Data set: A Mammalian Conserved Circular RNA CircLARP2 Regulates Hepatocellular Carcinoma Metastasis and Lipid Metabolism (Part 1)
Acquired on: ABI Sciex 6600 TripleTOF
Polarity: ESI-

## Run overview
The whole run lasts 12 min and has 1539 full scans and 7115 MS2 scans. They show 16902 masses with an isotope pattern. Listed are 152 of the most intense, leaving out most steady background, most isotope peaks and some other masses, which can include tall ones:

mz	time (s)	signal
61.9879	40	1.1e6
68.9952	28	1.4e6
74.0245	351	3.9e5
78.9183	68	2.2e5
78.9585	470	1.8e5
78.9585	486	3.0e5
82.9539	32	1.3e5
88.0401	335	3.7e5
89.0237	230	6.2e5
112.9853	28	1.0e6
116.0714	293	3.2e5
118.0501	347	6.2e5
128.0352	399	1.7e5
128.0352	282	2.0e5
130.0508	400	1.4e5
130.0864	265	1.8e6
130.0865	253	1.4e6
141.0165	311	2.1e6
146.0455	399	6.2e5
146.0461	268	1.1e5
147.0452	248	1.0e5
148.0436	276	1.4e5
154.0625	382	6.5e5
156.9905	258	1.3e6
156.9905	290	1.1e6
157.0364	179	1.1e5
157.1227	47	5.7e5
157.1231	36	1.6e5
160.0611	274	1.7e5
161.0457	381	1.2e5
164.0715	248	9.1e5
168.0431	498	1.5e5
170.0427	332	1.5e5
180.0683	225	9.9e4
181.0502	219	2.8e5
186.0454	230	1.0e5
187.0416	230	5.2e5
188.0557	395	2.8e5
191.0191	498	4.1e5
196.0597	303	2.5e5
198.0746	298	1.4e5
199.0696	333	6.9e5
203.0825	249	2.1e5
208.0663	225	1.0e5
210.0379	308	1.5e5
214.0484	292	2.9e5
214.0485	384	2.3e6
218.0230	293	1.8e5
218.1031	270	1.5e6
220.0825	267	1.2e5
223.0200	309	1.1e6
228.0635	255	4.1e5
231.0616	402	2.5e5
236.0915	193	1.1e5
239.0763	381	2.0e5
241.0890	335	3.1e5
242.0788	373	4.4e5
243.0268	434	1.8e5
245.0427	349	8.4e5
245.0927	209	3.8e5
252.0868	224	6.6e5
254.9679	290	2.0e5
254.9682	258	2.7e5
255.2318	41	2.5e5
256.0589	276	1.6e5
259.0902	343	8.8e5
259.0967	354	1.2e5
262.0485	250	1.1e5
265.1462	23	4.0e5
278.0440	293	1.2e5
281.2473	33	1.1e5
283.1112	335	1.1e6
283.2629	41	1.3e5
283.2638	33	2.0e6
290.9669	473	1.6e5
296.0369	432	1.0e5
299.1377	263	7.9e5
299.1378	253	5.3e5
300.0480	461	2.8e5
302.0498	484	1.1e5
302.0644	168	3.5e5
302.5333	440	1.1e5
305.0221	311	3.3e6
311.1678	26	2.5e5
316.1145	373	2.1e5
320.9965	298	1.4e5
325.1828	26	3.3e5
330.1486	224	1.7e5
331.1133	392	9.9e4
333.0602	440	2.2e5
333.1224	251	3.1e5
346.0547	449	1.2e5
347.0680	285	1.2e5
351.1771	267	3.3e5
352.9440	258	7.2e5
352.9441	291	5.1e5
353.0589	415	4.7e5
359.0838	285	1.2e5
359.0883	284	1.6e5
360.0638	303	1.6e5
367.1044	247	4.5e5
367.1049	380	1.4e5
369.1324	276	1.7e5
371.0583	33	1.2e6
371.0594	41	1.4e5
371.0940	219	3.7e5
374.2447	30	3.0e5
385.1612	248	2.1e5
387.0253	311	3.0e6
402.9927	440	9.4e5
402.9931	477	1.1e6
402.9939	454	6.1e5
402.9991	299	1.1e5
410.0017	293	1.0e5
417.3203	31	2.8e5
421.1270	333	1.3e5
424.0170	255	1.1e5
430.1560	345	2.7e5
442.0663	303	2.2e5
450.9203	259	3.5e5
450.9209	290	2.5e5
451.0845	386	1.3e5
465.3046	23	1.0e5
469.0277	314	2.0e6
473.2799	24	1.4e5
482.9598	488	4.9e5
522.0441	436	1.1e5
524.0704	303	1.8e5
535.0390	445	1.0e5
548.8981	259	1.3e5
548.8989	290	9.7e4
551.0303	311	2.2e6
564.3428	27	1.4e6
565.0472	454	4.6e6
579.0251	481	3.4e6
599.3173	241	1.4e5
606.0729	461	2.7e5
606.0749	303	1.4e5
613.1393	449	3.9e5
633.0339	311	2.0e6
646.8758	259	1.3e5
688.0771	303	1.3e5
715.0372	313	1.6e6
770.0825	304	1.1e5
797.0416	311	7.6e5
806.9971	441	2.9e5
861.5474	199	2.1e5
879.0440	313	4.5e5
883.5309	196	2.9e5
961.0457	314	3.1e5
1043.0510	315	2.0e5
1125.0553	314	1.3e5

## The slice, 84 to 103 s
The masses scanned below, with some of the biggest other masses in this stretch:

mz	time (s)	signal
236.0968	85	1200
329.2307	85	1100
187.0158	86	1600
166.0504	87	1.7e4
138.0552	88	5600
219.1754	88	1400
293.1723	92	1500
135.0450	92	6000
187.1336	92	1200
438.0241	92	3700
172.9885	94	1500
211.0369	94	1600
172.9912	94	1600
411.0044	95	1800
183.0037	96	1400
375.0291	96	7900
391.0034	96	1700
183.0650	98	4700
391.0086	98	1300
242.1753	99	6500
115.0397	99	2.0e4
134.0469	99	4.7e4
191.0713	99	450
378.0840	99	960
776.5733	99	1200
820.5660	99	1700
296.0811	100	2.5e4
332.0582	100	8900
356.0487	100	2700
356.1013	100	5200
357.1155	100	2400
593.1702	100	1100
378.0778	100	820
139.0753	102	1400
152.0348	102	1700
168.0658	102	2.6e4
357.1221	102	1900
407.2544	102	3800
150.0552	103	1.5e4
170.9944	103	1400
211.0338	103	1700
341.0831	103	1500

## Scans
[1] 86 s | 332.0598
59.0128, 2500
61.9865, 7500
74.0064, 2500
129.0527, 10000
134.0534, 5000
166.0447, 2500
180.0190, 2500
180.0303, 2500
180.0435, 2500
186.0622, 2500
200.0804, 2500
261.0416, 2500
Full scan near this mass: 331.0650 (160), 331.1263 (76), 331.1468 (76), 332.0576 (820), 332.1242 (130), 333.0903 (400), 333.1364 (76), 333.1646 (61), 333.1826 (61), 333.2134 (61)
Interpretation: Composition C11H15ClN5O3S-; not identified further. This ion alone may not settle the call.

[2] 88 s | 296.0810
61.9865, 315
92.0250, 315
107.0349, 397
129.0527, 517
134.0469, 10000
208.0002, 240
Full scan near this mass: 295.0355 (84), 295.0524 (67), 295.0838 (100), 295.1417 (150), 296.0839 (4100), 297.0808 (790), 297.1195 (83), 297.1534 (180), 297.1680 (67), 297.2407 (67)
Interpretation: Appears at about the same time as scan 1, and together they fit one molecule, C11H15N5O3S, as [M+Cl]- there and [M-H]- here. [M-H]- of C11H15N5O3S; best candidate, uncertain: 5'-methylthioadenosine, CSCC1OC(n2cnc3c(N)ncnc32)C(O)C1O.
Peak formulas, by exact mass:
  134.0469 = C5H4N5-
Candidates for C11H15N5O3S [M-H]-, with the chance of each:
  5'-methylthioadenosine, CSCC1OC(n2cnc3c(N)ncnc32)C(O)C1O: 0.52
  something else: 0.48

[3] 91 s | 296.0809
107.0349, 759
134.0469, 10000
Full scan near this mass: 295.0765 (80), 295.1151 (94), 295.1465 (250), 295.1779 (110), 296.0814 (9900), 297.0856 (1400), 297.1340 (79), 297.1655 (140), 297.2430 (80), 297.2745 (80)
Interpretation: Elutes with scan 1, and together they fit one molecule, C11H15N5O3S, as [M+Cl]- there and [M-H]- here. [M-H]- of C11H15N5O3S; best candidate, uncertain: 5'-methylthioadenosine, CSCC1OC(n2cnc3c(N)ncnc32)C(O)C1O.
Peak formulas, by exact mass:
  134.0469 = C5H4N5-
Candidates for C11H15N5O3S [M-H]-, with the chance of each:
  5'-methylthioadenosine, CSCC1OC(n2cnc3c(N)ncnc32)C(O)C1O: 0.52
  something else: 0.48

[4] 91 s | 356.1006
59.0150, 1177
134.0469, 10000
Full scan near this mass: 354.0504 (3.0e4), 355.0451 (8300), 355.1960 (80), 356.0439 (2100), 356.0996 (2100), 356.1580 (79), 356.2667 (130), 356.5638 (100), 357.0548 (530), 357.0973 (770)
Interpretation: Elutes with scan 2, and together they fit one molecule, C11H15N5O3S, as [M-H]- there and [M+CH3COO]- here. Likely 5'-methylthioadenosine, CSCC1OC(n2cnc3c(N)ncnc32)C(O)C1O (C11H15N5O3S, [M+CH3COO]-). The spectrum may be mixed.
Peak formulas, by exact mass:
  59.0150 = C2H3O2-
Candidates for C11H15N5O3S [M+CH3COO]-, with the chance of each:
  5'-methylthioadenosine, CSCC1OC(n2cnc3c(N)ncnc32)C(O)C1O: 0.81
  something else: 0.19

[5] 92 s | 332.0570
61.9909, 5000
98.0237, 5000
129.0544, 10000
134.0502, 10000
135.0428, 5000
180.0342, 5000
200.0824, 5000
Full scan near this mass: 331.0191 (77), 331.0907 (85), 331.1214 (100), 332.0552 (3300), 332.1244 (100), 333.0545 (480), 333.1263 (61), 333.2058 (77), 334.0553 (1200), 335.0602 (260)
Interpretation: Comes out with scan 4, and together they fit one molecule, C11H15N5O3S, as [M+CH3COO]- there and [M+Cl]- here. The ion is then C11H15ClN5O3S-.

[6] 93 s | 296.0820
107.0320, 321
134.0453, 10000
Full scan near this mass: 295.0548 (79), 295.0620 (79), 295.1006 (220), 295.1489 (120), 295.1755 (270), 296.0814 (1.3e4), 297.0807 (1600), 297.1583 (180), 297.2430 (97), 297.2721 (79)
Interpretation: Comes out with scan 4, and together they fit one molecule, C11H15N5O3S, as [M+CH3COO]- there and [M-H]- here. [M-H]- of C11H15N5O3S; best candidate, uncertain: 5'-methylthioadenosine, CSCC1OC(n2cnc3c(N)ncnc32)C(O)C1O.
Candidates for C11H15N5O3S [M-H]-, with the chance of each:
  5'-methylthioadenosine, CSCC1OC(n2cnc3c(N)ncnc32)C(O)C1O: 0.52
  something else: 0.48

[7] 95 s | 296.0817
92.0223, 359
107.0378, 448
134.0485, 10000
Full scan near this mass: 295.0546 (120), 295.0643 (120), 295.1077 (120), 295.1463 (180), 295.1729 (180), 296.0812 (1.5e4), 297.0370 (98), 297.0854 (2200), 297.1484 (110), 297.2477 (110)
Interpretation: Elutes with scan 4, and the two masses fit one molecule, C11H15N5O3S, as [M+CH3COO]- there and [M-H]- here. [M-H]- of C11H15N5O3S; best candidate, uncertain: 5'-methylthioadenosine, CSCC1OC(n2cnc3c(N)ncnc32)C(O)C1O.
Candidates for C11H15N5O3S [M-H]-, with the chance of each:
  5'-methylthioadenosine, CSCC1OC(n2cnc3c(N)ncnc32)C(O)C1O: 0.52
  something else: 0.48

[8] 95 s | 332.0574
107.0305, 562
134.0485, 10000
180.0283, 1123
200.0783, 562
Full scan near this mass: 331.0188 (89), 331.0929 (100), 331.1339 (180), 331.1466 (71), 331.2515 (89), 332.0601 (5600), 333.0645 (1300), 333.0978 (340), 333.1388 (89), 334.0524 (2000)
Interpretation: Comes out with scan 4, and together they fit one molecule, C11H15N5O3S, as [M+CH3COO]- there and [M+Cl]- here. Likely 5'-methylthioadenosine, CSCC1OC(n2cnc3c(N)ncnc32)C(O)C1O (C11H15N5O3S, [M+Cl]-).
Peak formulas, by exact mass:
  200.0783 = C6H10N5O3-
Candidates for C11H15N5O3S [M+Cl]-, with the chance of each:
  5'-methylthioadenosine, CSCC1OC(n2cnc3c(N)ncnc32)C(O)C1O: 0.72
  something else: 0.28

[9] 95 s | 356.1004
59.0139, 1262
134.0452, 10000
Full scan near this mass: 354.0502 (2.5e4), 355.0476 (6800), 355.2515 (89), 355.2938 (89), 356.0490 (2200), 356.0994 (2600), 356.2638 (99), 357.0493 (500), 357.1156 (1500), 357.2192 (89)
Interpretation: Appears at about the same time as scan 2, and together they fit one molecule, C11H15N5O3S, as [M-H]- there and [M+CH3COO]- here. Likely 5'-methylthioadenosine, CSCC1OC(n2cnc3c(N)ncnc32)C(O)C1O (C11H15N5O3S, [M+CH3COO]-). The spectrum may be mixed.
Peak formulas, by exact mass:
  134.0452 = C4H8NO4-
  59.0139 = C2H3O2-
Candidates for C11H15N5O3S [M+CH3COO]-, with the chance of each:
  5'-methylthioadenosine, CSCC1OC(n2cnc3c(N)ncnc32)C(O)C1O: 0.81
  something else: 0.19

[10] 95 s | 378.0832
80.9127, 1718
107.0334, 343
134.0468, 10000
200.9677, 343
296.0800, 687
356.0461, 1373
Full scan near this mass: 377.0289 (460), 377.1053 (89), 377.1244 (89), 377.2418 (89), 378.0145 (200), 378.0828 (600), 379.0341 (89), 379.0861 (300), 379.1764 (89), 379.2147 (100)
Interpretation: Comes out with scan 4, and the two masses fit one molecule, C11H15N5O3S, as [M+CH3COO]- there and [M-H+CH3COONa]- here. From this scan alone: Not annotated.

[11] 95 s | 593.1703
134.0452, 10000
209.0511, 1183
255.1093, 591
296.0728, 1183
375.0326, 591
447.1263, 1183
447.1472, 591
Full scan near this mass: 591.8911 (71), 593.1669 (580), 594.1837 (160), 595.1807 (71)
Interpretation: Comes out with scan 4, and the two masses fit one molecule, C11H15N5O3S, as [M+CH3COO]- there and [2M-H]- here. Likely 5'-methylthioadenosine, CSCC1OC(n2cnc3c(N)ncnc32)C(O)C1O or a close isomer (C11H15N5O3S, [2M-H]-). This ion alone may not settle the call.
Peak formulas, by exact mass:
  134.0452 = C4H8NO4-

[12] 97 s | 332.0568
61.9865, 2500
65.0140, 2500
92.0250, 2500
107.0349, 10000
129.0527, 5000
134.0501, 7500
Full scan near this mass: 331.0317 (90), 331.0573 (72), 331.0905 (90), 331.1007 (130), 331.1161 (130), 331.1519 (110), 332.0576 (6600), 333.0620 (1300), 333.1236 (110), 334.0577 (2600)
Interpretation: Comes out with scan 4, and the two masses fit one molecule, C11H15N5O3S, as [M+CH3COO]- there and [M+Cl]- here. So this ion is probably C11H15ClN5O3S-.
Peak formulas, by exact mass:
  92.0250 = C4H2N3-
  65.0140 = C3HN2-

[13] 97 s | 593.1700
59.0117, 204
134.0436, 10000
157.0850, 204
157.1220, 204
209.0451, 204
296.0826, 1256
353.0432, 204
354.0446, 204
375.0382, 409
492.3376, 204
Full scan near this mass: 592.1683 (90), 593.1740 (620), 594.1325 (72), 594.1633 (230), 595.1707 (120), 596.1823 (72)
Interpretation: Comes out with scan 4, and the two masses fit one molecule, C11H15N5O3S, as [M+CH3COO]- there and [2M-H]- here. Likely 5'-methylthioadenosine, CSCC1OC(n2cnc3c(N)ncnc32)C(O)C1O or a close isomer (C11H15N5O3S, [2M-H]-). This ion alone may not settle the call.

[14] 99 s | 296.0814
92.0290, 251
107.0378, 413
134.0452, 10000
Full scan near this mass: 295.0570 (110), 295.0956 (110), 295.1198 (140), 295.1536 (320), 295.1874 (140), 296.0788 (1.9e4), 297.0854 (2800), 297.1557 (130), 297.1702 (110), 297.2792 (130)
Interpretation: Comes out with scan 4, and the two masses fit one molecule, C11H15N5O3S, as [M+CH3COO]- there and [M-H]- here. [M-H]- of C11H15N5O3S; best candidate, uncertain: 5'-methylthioadenosine, CSCC1OC(n2cnc3c(N)ncnc32)C(O)C1O.
Candidates for C11H15N5O3S [M-H]-, with the chance of each:
  5'-methylthioadenosine, CSCC1OC(n2cnc3c(N)ncnc32)C(O)C1O: 0.52
  something else: 0.48

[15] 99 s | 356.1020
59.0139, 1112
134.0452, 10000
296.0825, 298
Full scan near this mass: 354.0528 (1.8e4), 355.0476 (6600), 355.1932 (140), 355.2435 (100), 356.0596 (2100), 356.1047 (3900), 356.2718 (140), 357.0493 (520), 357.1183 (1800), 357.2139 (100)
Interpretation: Elutes with scan 2, and the two masses fit one molecule, C11H15N5O3S, as [M-H]- there and [M+CH3COO]- here. Likely 5'-methylthioadenosine, CSCC1OC(n2cnc3c(N)ncnc32)C(O)C1O (C11H15N5O3S, [M+CH3COO]-).
Peak formulas, by exact mass:
  134.0452 = C4H8NO4-
  59.0139 = C2H3O2-
Candidates for C11H15N5O3S [M+CH3COO]-, with the chance of each:
  5'-methylthioadenosine, CSCC1OC(n2cnc3c(N)ncnc32)C(O)C1O: 0.81
  something else: 0.19

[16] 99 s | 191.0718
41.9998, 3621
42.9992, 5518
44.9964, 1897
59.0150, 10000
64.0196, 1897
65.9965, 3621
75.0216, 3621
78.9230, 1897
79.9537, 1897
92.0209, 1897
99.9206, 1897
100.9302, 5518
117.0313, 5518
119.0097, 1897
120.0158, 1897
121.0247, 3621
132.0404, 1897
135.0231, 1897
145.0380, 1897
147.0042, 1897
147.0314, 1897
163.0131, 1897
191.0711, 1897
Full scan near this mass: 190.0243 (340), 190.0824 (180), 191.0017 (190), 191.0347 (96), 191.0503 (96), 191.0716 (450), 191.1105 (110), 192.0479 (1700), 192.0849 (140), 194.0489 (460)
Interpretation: By mass alone: 59.0150 C2H3O2-. The spectrum may be mixed.

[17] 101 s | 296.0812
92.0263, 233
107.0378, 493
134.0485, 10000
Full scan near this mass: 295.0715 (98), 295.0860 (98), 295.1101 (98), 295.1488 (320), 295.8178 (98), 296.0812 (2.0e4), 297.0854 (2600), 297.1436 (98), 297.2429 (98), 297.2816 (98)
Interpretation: Comes out with scan 4, and together they fit one molecule, C11H15N5O3S, as [M+CH3COO]- there and [M-H]- here. [M-H]- of C11H15N5O3S; best candidate, uncertain: 5'-methylthioadenosine, CSCC1OC(n2cnc3c(N)ncnc32)C(O)C1O.
Candidates for C11H15N5O3S [M-H]-, with the chance of each:
  5'-methylthioadenosine, CSCC1OC(n2cnc3c(N)ncnc32)C(O)C1O: 0.52
  something else: 0.48

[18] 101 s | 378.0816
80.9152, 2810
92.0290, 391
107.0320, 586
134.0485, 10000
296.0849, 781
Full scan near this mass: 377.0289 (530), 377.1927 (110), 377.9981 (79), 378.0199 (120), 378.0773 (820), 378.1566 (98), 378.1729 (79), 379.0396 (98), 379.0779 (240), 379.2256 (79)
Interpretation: Best ion formula, uncertain: C13H17N5NaO5S-. This ion alone may not settle the call.

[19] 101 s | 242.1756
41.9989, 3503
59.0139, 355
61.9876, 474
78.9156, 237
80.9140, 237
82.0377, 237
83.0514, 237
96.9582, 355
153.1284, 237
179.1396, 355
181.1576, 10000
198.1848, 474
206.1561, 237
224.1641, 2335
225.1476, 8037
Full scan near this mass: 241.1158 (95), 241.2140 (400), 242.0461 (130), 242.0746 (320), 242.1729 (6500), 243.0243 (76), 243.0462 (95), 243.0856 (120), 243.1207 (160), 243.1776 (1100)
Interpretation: Composition C13H24NO3-; not identified further. A better scan would help confirm this.

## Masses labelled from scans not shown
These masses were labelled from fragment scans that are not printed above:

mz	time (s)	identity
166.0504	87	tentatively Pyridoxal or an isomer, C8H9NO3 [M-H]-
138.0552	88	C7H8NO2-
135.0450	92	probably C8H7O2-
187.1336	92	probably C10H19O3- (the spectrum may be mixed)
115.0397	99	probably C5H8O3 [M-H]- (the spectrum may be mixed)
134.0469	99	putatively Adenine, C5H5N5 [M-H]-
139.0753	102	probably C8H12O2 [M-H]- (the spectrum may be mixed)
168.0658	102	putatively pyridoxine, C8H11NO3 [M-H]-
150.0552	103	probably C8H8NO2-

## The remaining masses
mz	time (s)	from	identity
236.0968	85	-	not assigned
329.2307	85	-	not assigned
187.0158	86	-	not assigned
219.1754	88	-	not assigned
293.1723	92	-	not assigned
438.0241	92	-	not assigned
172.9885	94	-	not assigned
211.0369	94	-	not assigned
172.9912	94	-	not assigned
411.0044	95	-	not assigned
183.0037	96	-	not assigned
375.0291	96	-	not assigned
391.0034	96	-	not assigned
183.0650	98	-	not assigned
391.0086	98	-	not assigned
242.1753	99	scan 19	probably C13H24NO3-
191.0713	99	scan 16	not assigned
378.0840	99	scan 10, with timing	probably [M-H+CH3COONa]- of the molecule that gives 332.0582 (likely 5'-methylthioadenosine)
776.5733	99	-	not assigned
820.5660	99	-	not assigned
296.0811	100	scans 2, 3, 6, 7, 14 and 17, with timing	probably [M-H]- of the molecule that gives 332.0582 (likely 5'-methylthioadenosine)
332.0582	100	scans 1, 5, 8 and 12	likely 5'-methylthioadenosine, C11H15N5O3S [M+Cl]-
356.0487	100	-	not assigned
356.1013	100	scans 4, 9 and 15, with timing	probably [M+CH3COO]- of the molecule that gives 332.0582 (likely 5'-methylthioadenosine)
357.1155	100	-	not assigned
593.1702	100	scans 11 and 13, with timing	probably [2M-H]- of the molecule that gives 332.0582 (likely 5'-methylthioadenosine)
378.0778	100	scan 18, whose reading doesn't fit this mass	not assigned
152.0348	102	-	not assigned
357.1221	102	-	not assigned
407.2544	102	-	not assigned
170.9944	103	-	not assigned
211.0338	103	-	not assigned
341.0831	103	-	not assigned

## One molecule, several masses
- At 100 s, 5 masses probably come from one molecule, likely 5'-methylthioadenosine (C11H15N5O3S): 332.0582 [M+Cl]-, 296.0811 [M-H]-, 356.1013 [M+CH3COO]-, 378.0840 [M-H+CH3COONa]- and 593.1702 [2M-H]-.